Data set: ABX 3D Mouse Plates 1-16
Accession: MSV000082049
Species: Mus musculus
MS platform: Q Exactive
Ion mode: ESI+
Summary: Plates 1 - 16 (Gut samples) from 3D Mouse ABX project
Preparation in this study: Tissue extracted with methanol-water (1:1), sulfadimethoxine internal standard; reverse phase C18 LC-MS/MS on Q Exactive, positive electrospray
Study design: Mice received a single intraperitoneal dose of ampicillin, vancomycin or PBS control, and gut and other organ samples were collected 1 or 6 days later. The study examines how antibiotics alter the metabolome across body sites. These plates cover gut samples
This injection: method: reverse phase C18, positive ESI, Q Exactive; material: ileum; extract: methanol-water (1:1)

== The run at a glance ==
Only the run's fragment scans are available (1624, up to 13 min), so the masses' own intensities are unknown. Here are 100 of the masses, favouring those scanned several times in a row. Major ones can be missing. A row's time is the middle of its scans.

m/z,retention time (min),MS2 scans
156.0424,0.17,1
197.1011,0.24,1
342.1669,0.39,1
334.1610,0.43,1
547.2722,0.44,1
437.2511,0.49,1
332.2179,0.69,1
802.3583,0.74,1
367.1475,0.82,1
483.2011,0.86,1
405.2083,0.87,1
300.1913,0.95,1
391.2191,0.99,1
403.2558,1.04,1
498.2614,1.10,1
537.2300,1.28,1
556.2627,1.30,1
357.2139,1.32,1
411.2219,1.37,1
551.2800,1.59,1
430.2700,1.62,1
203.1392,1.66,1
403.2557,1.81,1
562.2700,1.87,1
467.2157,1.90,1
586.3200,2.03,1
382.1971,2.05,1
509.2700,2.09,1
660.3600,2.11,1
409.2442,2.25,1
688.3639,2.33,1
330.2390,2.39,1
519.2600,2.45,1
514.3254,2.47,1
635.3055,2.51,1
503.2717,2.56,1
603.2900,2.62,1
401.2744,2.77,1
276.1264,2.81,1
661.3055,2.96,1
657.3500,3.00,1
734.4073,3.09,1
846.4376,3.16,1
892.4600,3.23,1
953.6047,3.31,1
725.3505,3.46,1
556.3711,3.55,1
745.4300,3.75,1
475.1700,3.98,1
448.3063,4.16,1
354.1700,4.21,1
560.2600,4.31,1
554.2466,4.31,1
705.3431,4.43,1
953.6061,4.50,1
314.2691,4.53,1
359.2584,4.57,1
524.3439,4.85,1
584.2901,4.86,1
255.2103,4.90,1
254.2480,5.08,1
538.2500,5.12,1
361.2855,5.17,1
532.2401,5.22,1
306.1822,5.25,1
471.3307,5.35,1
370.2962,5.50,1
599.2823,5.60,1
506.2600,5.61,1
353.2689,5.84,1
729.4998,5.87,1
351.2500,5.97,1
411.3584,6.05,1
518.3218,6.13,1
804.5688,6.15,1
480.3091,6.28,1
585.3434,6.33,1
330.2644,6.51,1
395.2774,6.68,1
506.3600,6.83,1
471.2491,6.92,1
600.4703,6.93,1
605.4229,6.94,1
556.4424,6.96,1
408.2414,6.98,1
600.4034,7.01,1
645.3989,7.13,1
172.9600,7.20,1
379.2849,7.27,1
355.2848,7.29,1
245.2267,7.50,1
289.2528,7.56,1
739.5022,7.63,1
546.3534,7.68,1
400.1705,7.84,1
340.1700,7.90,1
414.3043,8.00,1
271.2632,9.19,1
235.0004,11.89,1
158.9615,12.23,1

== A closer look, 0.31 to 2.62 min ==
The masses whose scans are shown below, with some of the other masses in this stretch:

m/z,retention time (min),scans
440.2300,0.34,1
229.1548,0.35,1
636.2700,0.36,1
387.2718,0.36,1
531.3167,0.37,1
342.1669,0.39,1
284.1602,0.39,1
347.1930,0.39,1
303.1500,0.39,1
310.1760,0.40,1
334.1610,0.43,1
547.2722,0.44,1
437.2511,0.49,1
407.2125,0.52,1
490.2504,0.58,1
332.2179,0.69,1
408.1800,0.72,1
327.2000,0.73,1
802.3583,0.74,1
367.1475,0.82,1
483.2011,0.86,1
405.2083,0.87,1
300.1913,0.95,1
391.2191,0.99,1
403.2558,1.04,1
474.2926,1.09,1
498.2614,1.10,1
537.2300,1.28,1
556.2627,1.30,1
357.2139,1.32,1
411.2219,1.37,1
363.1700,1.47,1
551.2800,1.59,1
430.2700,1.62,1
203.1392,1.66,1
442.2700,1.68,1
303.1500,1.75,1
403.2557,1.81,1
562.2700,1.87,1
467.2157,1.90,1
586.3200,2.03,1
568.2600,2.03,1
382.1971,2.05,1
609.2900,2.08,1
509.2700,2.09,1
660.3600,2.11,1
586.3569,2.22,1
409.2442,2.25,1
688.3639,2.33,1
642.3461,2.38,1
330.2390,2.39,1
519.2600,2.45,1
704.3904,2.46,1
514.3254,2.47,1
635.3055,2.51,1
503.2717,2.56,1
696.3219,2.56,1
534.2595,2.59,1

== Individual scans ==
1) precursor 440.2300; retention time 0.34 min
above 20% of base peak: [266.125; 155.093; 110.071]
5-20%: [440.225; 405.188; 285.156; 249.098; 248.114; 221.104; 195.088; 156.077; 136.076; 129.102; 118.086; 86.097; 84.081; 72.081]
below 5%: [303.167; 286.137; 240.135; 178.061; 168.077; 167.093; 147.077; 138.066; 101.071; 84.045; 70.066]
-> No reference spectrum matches. Ranked ion formulas (unconfirmed): C23H30N5O4+, score 0.50. By mass alone: 156.077 C6H10N3O2+, 155.093 C6H11N4O+, 136.076 C8H10NO+, 129.102 C6H13N2O+, 118.086 C5H12NO2+, 110.071 C5H8N3+, 86.097 C5H12N+, 84.081 C5H10N+, 72.081 C4H10N+.

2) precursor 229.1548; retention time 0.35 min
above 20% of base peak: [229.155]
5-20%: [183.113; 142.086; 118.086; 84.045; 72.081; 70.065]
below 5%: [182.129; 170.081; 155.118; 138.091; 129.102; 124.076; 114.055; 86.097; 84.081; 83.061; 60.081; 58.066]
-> Likely Tmap, CC(C(=O)N1CCCC1C(=O)[O-])[N+](C)(C)C (C11H21N2O3, [M]+). Confidence 0.72. Class: Carboxylic acids and derivatives.
Chance of each structure for C11H20N2O3 [M]+: Tmap, CC(C(=O)N1CCCC1C(=O)[O-])[N+](C)(C)C (72%); not listed (28%)
Fragment ions: 229.155 C11H21N2O3+ precursor; 183.113 C9H15N2O2+ loss of C2H6O; 170.081 C8H12NO3+ loss of C3H9N; 155.118 C8H15N2O+ loss of C3H6O2; 142.086 C7H12NO2+ loss of C4H9NO; 138.091 C8H12NO+ loss of C3H9NO2; 124.076 C7H10NO+; 118.086 C5H12NO2+; 114.055 C5H8NO2+; 86.097 C5H12N+; 84.045 C4H6NO+; 83.061 C4H7N2+; 72.081 C4H10N+; 70.065 C4H8N+ pyrrolinium (proline/pyrrolidine immonium); 60.081 C3H10N+ protonated trimethylamine; 58.066 C3H8N+

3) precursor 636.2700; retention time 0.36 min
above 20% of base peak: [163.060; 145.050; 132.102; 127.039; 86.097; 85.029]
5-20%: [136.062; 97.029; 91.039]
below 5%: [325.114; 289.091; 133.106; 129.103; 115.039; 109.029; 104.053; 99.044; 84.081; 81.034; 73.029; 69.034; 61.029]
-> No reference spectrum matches. Ranked ion formulas (unconfirmed): C29H42N5O9S+, score 0.11. By mass alone: 145.050 C6H9O4+, 136.062 C5H6N5+, 132.102 C6H14NO2+, 127.039 C6H7O3+, 97.029 C5H5O2+, 91.039 C3H7O3+, 86.097 C5H12N+, 85.029 C4H5O2+.

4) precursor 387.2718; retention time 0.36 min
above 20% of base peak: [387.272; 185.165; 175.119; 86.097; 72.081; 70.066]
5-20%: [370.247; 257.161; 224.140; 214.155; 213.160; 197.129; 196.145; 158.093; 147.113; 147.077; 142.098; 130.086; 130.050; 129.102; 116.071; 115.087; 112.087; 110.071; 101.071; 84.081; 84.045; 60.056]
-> Tentatively isoleucylvalylarginine, CCC(C)C(N)C(=O)NC(C(=O)NC(CCCN=C(N)N)C(=O)O)C(C)C or a related isomer (C17H34N6O4, [M+H]+). Confidence 0.52. Class: Polypeptides.
Chance of each structure for C17H34N6O4 [M+H]+: isoleucylvalylarginine, CCC(C)C(N)C(=O)NC(C(=O)NC(CCCN=C(N)N)C(=O)O)C(C)C (19%); leucylvalylarginine, CC(C)CC(N)C(=O)NC(C(=O)NC(CCCNC(=N)N)C(=O)O)C(C)C (8%); valylleucylarginine, CC(C)CC(NC(=O)C(N)C(C)C)C(=O)NC(CCCN=C(N)N)C(=O)O (5%); VIR, CCC(C)C(NC(=O)C(N)C(C)C)C(=O)NC(CCCN=C(N)N)C(=O)O (5%); not listed (63%)
Fragment ions: 387.272 C17H35N6O4+ precursor; 370.247 C17H32N5O4+ loss of NH3; 257.161 C11H21N4O3+; 224.140 C11H18N3O2+; 214.155 C10H20N3O2+; 213.160 C11H21N2O2+; 197.129 C10H17N2O2+; 196.145 C10H18N3O+; 185.165 C10H21N2O+; 175.119 C6H15N4O2+; 158.093 C6H12N3O2+; 147.113 C6H15N2O2+; 147.077 C5H11N2O3+; 142.098 C6H12N3O+; 130.086 C6H12NO2+; 130.050 C5H8NO3+; 129.102 C6H13N2O+; 116.071 C5H10NO2+; 115.087 C5H11N2O+; 112.087 C5H10N3+; 110.071 C5H8N3+; 101.071 C4H9N2O+; 86.097 C5H12N+; 84.081 C5H10N+; 84.045 C4H6NO+; 72.081 C4H10N+; 70.066 C4H8N+

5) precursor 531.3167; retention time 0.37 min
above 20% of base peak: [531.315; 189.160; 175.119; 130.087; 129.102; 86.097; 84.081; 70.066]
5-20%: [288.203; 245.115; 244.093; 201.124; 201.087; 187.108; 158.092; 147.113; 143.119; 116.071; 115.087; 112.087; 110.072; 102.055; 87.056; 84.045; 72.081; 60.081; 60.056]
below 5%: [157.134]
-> Best ion formula, uncertain: C23H43N6O8+. This spectrum alone may not be enough to confirm it. Confidence 0.51.
Fragment ions: 531.315 C23H43N6O8+ precursor; 288.203 C12H26N5O3+; 245.115 C11H13N6O+; 244.093 C9H14N3O5+; 201.124 C9H17N2O3+; 201.087 C8H13N2O4+; 189.160 C9H21N2O2+; 187.108 C8H15N2O3+; 175.119 C6H15N4O2+; 158.092 C6H12N3O2+; 157.134 C8H17N2O+; 147.113 C6H15N2O2+; 143.119 C7H15N2O+; 130.087 C6H12NO2+; 129.102 C6H13N2O+; 116.071 C5H10NO2+; 115.087 C5H11N2O+; 112.087 C5H10N3+; 110.072 C5H8N3+; 102.055 C4H8NO2+; 87.056 C3H7N2O+; 86.097 C5H12N+; 84.081 C5H10N+; 84.045 C4H6NO+; 72.081 C4H10N+; 70.066 C4H8N+; 60.081 C3H10N+

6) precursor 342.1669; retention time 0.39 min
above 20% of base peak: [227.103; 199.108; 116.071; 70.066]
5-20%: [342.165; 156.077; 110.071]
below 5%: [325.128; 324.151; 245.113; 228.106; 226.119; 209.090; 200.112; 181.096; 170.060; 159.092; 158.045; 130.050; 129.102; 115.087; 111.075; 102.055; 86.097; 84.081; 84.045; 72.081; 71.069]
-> [M+H]+ of C15H23N3O6; probably Pro-Glu-Pro, O=C(O)CCC(NC(=O)C1CCCN1)C(=O)N1CCCC1C(=O)O or a near isomer. Confidence 0.73. Class: Polypeptides.
Fragment ions: 342.165 C15H24N3O6+ precursor; 227.103 C10H15N2O4+; 199.108 C9H15N2O3+; 156.077 C6H10N3O2+; 116.071 C5H10NO2+; 110.071 C5H8N3+; 70.066 C4H8N+

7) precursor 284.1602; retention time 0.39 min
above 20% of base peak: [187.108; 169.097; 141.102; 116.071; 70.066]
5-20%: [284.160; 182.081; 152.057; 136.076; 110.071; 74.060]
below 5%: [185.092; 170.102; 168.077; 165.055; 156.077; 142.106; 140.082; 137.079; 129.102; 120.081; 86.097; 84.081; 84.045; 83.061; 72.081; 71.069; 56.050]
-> Tentatively Pro-Ala-Pro, CC(NC(=O)C1CCCN1)C(=O)N1CCCC1C(=O)O or a related isomer (C13H21N3O4, [M+H]+). Confidence 0.66. Class: Polypeptides.
Fragment ions: 284.160 C13H22N3O4+ precursor; 187.108 C8H15N2O3+ loss of C5H7NO; 182.081 C9H12NO3+; 169.097 C8H13N2O2+; 141.102 C7H13N2O+; 136.076 C8H10NO+; 116.071 C5H10NO2+; 110.071 C5H8N3+; 74.060 C3H8NO+; 70.066 C4H8N+

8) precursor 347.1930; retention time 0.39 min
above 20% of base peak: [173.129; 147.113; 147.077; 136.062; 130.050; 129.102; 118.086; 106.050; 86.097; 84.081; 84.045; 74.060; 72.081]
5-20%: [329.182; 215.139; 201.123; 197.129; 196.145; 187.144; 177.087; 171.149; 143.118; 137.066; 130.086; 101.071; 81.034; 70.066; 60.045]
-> Tentatively Gln-Leu-Ser, CC(C)CC(NC(=O)C(N)CCC(N)=O)C(=O)NC(CO)C(=O)O or a related isomer (C14H26N4O6, [M+H]+). Confidence 0.51.
Fragment ions: 329.182 C14H25N4O5+ loss of H2O; 215.139 C10H19N2O3+; 201.123 C9H17N2O3+; 197.129 C10H17N2O2+; 196.145 C10H18N3O+; 187.144 C9H19N2O2+; 177.087 C6H13N2O4+; 173.129 C8H17N2O2+; 171.149 C9H19N2O+; 147.113 C6H15N2O2+; 147.077 C5H11N2O3+; 143.118 C7H15N2O+; 130.086 C6H12NO2+; 130.050 C5H8NO3+; 129.102 C6H13N2O+; 118.086 C5H12NO2+; 106.050 C3H8NO3+; 101.071 C4H9N2O+; 86.097 C5H12N+; 84.081 C5H10N+; 84.045 C4H6NO+; 81.034 C5H5O+; 74.060 C3H8NO+; 72.081 C4H10N+; 70.066 C4H8N+; 60.045 C2H6NO+

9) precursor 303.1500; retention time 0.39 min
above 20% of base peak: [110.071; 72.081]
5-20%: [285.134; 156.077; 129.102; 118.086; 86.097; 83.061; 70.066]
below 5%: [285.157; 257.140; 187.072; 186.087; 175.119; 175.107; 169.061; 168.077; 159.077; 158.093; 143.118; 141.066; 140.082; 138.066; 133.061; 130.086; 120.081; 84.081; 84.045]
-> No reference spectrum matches. No confident formula. By mass alone: 156.077 C6H10N3O2+, 129.102 C6H13N2O+, 118.086 C5H12NO2+, 110.071 C5H8N3+, 86.097 C5H12N+, 83.061 C4H7N2+, 72.081 C4H10N+, 70.066 C4H8N+.

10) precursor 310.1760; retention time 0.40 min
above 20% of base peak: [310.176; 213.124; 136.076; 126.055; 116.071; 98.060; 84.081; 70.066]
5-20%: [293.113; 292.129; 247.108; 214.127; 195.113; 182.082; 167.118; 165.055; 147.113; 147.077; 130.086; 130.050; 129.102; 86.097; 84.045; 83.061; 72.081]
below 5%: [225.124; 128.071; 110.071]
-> [M+H]+ of C15H23N3O4; probably Pro-Pro-Pro, O=C(O)C1CCCN1C(=O)C1CCCN1C(=O)C1CCCN1 or a near isomer. Confidence 0.71. Class: Polypeptides.
Fragment ions: 310.176 C15H24N3O4+ precursor; 247.108 C13H15N2O3+; 213.124 C10H17N2O3+ loss of C5H7NO; 195.113 C10H15N2O2+; 182.082 C9H12NO3+; 167.118 C9H15N2O+; 165.055 C9H9O3+; 147.113 C6H15N2O2+; 147.077 C5H11N2O3+; 136.076 C8H10NO+; 130.086 C6H12NO2+; 130.050 C5H8NO3+; 129.102 C6H13N2O+; 126.055 C6H8NO2+; 116.071 C5H10NO2+; 110.071 C5H8N3+; 98.060 C5H8NO+; 86.097 C5H12N+; 84.081 C5H10N+; 84.045 C4H6NO+; 83.061 C4H7N2+; 72.081 C4H10N+; 70.066 C4H8N+

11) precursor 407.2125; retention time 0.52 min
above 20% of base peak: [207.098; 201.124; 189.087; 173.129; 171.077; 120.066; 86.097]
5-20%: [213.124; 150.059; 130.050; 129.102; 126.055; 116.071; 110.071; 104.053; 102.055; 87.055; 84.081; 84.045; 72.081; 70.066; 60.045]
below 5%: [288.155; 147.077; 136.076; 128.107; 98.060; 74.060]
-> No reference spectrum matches. Ranked ion formulas (unconfirmed): C16H31N4O8+, score 0.24. By mass alone: 173.129 C8H17N2O2+, 171.077 C7H11N2O3+, 130.050 C5H8NO3+, 129.102 C6H13N2O+, 126.055 C6H8NO2+, 120.066 C4H10NO3+, 116.071 C5H10NO2+, 110.071 C5H8N3+, 102.055 C4H8NO2+, 87.055 C3H7N2O+, 86.097 C5H12N+, 84.081 C5H10N+, 84.045 C4H6NO+, 72.081 C4H10N+, 70.066 C4H8N+, 60.045 C2H6NO+.

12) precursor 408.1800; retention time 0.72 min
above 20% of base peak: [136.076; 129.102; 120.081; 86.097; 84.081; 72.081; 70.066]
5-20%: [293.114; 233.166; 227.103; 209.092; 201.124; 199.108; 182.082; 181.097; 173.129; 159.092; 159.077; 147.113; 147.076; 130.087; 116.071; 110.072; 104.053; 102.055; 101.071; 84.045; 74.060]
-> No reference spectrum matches. Ranked ion formulas (unconfirmed): C16H30N3O7S+, score 0.55. If C16H30N3O7S+: fragments: 293.114 C14H17N2O5+, 233.166 C14H21N2O+, 227.103 C10H15N2O4+, 209.092 C10H13N2O3+, 201.124 C9H17N2O3+, 199.108 C9H15N2O3+, 182.082 C9H12NO3+, 181.097 C9H13N2O2+, 173.129 C8H17N2O2+, 159.092 C10H11N2+, 159.077 C6H11N2O3+, 147.113 C6H15N2O2+, 147.076 C5H11N2O3+, 136.076 C8H10NO+, 130.087 C6H12NO2+, 129.102 C6H13N2O+, 120.081 C8H10N+, 116.071 C5H10NO2+, 110.072 C5H8N3+, 104.053 C4H10NS+, 102.055 C4H8NO2+, 101.071 C4H9N2O+, 86.097 C5H12N+, 84.081 C5H10N+, 84.045 C4H6NO+, 74.060 C3H8NO+, 72.081 C4H10N+, 70.066 C4H8N+.

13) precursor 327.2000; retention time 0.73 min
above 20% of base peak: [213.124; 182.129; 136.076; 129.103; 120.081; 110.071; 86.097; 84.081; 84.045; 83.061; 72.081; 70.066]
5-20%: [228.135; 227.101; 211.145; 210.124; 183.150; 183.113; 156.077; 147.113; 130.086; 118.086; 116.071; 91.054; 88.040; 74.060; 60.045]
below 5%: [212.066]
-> Best ion formula, uncertain: C13H28N4NaO4+. This ion alone may not settle the call. Confidence 0.56.
Fragment ions: 228.135 C10H18N3O3+; 227.101 C8H16N2NaO4+; 213.124 C10H17N2O3+; 211.145 C11H19N2O2+; 210.124 C10H16N3O2+; 183.150 C10H19N2O+; 183.113 C9H15N2O2+; 182.129 C9H16N3O+; 156.077 C6H10N3O2+; 147.113 C6H15N2O2+; 136.076 C8H10NO+; 130.086 C6H12NO2+; 129.103 C6H13N2O+; 120.081 C8H10N+; 118.086 C5H12NO2+; 116.071 C5H10NO2+; 110.071 C5H8N3+; 91.054 C7H7+; 88.040 C3H6NO2+; 86.097 C5H12N+; 84.081 C5H10N+; 84.045 C4H6NO+; 83.061 C4H7N2+; 74.060 C3H8NO+; 72.081 C4H10N+; 70.066 C4H8N+; 60.045 C2H6NO+

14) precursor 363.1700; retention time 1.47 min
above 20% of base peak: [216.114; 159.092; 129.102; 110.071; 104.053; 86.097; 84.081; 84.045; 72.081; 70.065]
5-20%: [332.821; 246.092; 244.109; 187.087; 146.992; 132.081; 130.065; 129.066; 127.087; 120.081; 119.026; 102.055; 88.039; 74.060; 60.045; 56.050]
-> C14H27N4O5S+; most likely C14H26N4O5S as [M+H]+. No structure assigned. Confidence 0.88.
Fragment ions: 246.092 C9H16N3O3S+; 244.109 C13H14N3O2+; 216.114 C12H14N3O+; 187.087 C11H11N2O+; 159.092 C10H11N2+; 132.081 C9H10N+; 130.065 C9H8N+; 129.102 C6H13N2O+; 129.066 C5H9N2O2+; 127.087 C6H11N2O+; 120.081 C8H10N+; 110.071 C5H8N3+; 104.053 C4H10NS+; 102.055 C4H8NO2+; 88.039 C3H6NO2+; 86.097 C5H12N+; 84.081 C5H10N+; 84.045 C4H6NO+; 74.060 C3H8NO+; 72.081 C4H10N+; 70.065 C4H8N+; 60.045 C2H6NO+; 56.050 C3H6N+

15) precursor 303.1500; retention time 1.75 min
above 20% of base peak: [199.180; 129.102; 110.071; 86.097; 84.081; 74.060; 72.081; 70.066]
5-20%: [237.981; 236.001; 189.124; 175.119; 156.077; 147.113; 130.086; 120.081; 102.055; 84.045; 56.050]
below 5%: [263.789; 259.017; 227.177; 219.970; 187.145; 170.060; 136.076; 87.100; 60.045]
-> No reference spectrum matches. Ranked ion formulas (unconfirmed): C20H19N2O+, score 0.27. By mass alone: 147.113 C6H15N2O2+, 130.086 C6H12NO2+, 129.102 C6H13N2O+, 120.081 C8H10N+, 110.071 C5H8N3+, 102.055 C4H8NO2+, 86.097 C5H12N+, 84.081 C5H10N+, 84.045 C4H6NO+, 74.060 C3H8NO+, 72.081 C4H10N+, 70.066 C4H8N+, 56.050 C3H6N+.

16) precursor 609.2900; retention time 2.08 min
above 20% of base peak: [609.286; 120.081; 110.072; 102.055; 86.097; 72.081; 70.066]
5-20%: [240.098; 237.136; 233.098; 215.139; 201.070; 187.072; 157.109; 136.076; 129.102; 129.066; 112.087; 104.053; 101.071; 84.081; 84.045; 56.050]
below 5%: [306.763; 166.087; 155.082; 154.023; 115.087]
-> Best ion formula, uncertain: C27H41N6O10+. This ion alone may not settle the call. Confidence 0.66.
Fragment ions: 609.286 C27H41N6O10+ precursor; 240.098 C10H14N3O4+; 237.136 C11H17N4O2+; 215.139 C10H19N2O3+; 201.070 C16H9+; 187.072 C7H11N2O4+; 166.087 C9H12NO2+; 157.109 C6H13N4O+; 155.082 C7H11N2O2+; 136.076 C8H10NO+; 129.102 C6H13N2O+; 129.066 C5H9N2O2+; 120.081 C8H10N+; 115.087 C5H11N2O+; 112.087 C5H10N3+; 110.072 C5H8N3+; 102.055 C4H8NO2+; 101.071 C4H9N2O+; 86.097 C5H12N+; 84.081 C5H10N+; 84.045 C4H6NO+; 72.081 C4H10N+; 70.066 C4H8N+; 56.050 C3H6N+

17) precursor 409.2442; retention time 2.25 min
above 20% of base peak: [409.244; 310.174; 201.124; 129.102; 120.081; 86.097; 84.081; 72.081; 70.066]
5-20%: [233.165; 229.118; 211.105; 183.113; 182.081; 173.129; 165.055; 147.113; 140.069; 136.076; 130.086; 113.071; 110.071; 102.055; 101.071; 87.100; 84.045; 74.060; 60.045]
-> Best ion formula, uncertain: C20H33N4O5+. This spectrum alone may not be enough to confirm it. Confidence 0.72.
Chance of each structure for C20H32N4O5 [M+H]+: CC(C)C(NC(=O)C1CCCN1C(=O)C1CCCN1C(=O)C1CCCN1)C(=O)O (in silico) (14%); not listed (86%)
Fragment ions: 409.244 C20H33N4O5+ precursor; 233.165 C14H21N2O+; 229.118 C10H17N2O4+; 201.124 C9H17N2O3+; 183.113 C9H15N2O2+; 182.081 C9H12NO3+; 173.129 C8H17N2O2+; 165.055 C9H9O3+; 147.113 C6H15N2O2+; 136.076 C8H10NO+; 130.086 C6H12NO2+; 129.102 C6H13N2O+; 120.081 C8H10N+; 113.071 C5H9N2O+; 110.071 C5H8N3+; 102.055 C4H8NO2+; 101.071 C4H9N2O+; 86.097 C5H12N+; 84.081 C5H10N+; 84.045 C4H6NO+; 74.060 C3H8NO+; 72.081 C4H10N+; 70.066 C4H8N+; 60.045 C2H6NO+

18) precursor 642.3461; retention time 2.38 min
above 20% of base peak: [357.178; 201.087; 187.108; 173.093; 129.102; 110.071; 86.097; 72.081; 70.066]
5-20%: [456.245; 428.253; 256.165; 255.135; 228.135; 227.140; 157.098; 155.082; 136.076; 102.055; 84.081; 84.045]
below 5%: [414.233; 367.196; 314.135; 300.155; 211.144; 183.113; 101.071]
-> Best ion formula, uncertain: C32H52NO12+. This spectrum alone may not be enough to confirm it.

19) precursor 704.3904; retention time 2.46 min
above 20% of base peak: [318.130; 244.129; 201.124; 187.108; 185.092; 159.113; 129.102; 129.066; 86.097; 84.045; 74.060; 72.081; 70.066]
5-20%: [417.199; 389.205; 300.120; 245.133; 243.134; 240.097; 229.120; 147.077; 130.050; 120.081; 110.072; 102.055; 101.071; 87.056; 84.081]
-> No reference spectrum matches. No confident formula. By mass alone: 159.113 C7H15N2O2+, 147.077 C5H11N2O3+, 130.050 C5H8NO3+, 129.102 C6H13N2O+, 129.066 C5H9N2O2+, 120.081 C8H10N+, 110.072 C5H8N3+, 102.055 C4H8NO2+, 101.071 C4H9N2O+, 87.056 C3H7N2O+, 86.097 C5H12N+, 84.081 C5H10N+, 84.045 C4H6NO+, 74.060 C3H8NO+, 72.081 C4H10N+, 70.066 C4H8N+.

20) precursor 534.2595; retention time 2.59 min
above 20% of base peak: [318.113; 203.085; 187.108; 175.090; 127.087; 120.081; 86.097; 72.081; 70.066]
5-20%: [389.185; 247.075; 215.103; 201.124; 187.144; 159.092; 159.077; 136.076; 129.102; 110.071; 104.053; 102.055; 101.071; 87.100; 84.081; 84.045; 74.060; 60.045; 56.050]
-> C22H40N5O8S+; most likely C22H39N5O8S as [M+H]+. No structure assigned. This scan alone may not settle the call. Confidence 0.88.
Chance of each structure for C22H39N5O8S [M+H]+: CSCCC(NC(=O)C(C)N)C(=O)NC(CC(=O)O)C(=O)NC(C(=O)NC(C(=O)O)C(C)C)C(C)C (in silico) (14%); not listed (86%)
Fragment ions: 389.185 C16H29N4O5S+; 318.113 C12H20N3O5S+; 215.103 C9H15N2O4+; 201.124 C9H17N2O3+; 187.144 C9H19N2O2+; 187.108 C8H15N2O3+; 175.090 C7H15N2OS+; 159.092 C10H11N2+; 159.077 C6H11N2O3+; 136.076 C8H10NO+; 129.102 C6H13N2O+; 127.087 C6H11N2O+; 120.081 C8H10N+; 110.071 C5H8N3+; 104.053 C4H10NS+; 102.055 C4H8NO2+; 101.071 C4H9N2O+; 86.097 C5H12N+; 84.081 C5H10N+; 84.045 C4H6NO+; 74.060 C3H8NO+; 72.081 C4H10N+; 70.066 C4H8N+; 60.045 C2H6NO+; 56.050 C3H6N+

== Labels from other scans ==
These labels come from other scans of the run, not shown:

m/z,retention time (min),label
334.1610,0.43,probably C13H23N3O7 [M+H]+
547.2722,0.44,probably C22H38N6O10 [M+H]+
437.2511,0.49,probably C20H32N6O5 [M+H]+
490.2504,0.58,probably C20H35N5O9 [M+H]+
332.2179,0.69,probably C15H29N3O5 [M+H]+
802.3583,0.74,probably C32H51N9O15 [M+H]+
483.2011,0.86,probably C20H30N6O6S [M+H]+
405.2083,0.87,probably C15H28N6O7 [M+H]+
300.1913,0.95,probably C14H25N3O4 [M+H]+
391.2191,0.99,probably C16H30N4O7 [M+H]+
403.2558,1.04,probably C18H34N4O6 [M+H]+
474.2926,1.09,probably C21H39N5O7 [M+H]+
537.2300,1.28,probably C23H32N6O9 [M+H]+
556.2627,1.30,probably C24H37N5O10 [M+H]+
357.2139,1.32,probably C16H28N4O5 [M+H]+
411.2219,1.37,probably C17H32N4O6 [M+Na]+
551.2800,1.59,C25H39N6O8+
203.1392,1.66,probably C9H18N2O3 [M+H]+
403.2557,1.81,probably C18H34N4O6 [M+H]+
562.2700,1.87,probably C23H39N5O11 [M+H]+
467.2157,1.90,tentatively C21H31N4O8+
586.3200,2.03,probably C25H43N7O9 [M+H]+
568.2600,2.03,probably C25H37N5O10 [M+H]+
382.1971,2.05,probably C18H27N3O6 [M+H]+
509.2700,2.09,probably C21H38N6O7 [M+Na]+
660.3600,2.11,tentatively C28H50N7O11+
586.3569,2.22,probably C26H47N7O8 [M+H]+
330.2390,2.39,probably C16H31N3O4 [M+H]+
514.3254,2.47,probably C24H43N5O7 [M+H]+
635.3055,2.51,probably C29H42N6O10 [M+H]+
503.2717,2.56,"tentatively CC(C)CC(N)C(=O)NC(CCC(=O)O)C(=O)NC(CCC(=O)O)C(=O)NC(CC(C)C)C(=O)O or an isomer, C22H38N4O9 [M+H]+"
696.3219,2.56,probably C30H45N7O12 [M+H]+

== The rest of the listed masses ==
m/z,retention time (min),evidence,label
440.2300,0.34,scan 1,unknown
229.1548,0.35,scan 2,"likely Tmap, C11H21N2O3 [M]+"
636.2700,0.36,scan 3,unknown
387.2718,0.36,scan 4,"tentatively isoleucylvalylarginine or an isomer, C17H34N6O4 [M+H]+"
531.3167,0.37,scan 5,tentatively C23H43N6O8+
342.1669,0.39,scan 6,"likely Pro-Glu-Pro or an isomer, C15H23N3O6 [M+H]+"
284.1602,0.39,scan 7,"tentatively Pro-Ala-Pro or an isomer, C13H21N3O4 [M+H]+"
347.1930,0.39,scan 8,"tentatively Gln-Leu-Ser or an isomer, C14H26N4O6 [M+H]+"
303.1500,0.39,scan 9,unknown
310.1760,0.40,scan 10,"likely Pro-Pro-Pro or an isomer, C15H23N3O4 [M+H]+"
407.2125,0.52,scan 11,unknown
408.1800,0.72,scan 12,unknown
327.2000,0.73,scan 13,tentatively C13H28N4NaO4+
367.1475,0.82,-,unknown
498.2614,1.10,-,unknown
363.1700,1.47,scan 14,probably C14H26N4O5S [M+H]+
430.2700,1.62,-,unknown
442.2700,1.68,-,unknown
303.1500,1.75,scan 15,unknown
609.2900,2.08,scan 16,tentatively C27H41N6O10+
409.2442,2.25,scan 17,tentatively C20H33N4O5+
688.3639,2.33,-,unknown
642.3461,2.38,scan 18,tentatively C32H52NO12+
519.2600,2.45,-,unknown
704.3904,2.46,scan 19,unknown
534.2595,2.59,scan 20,probably C22H39N5O8S [M+H]+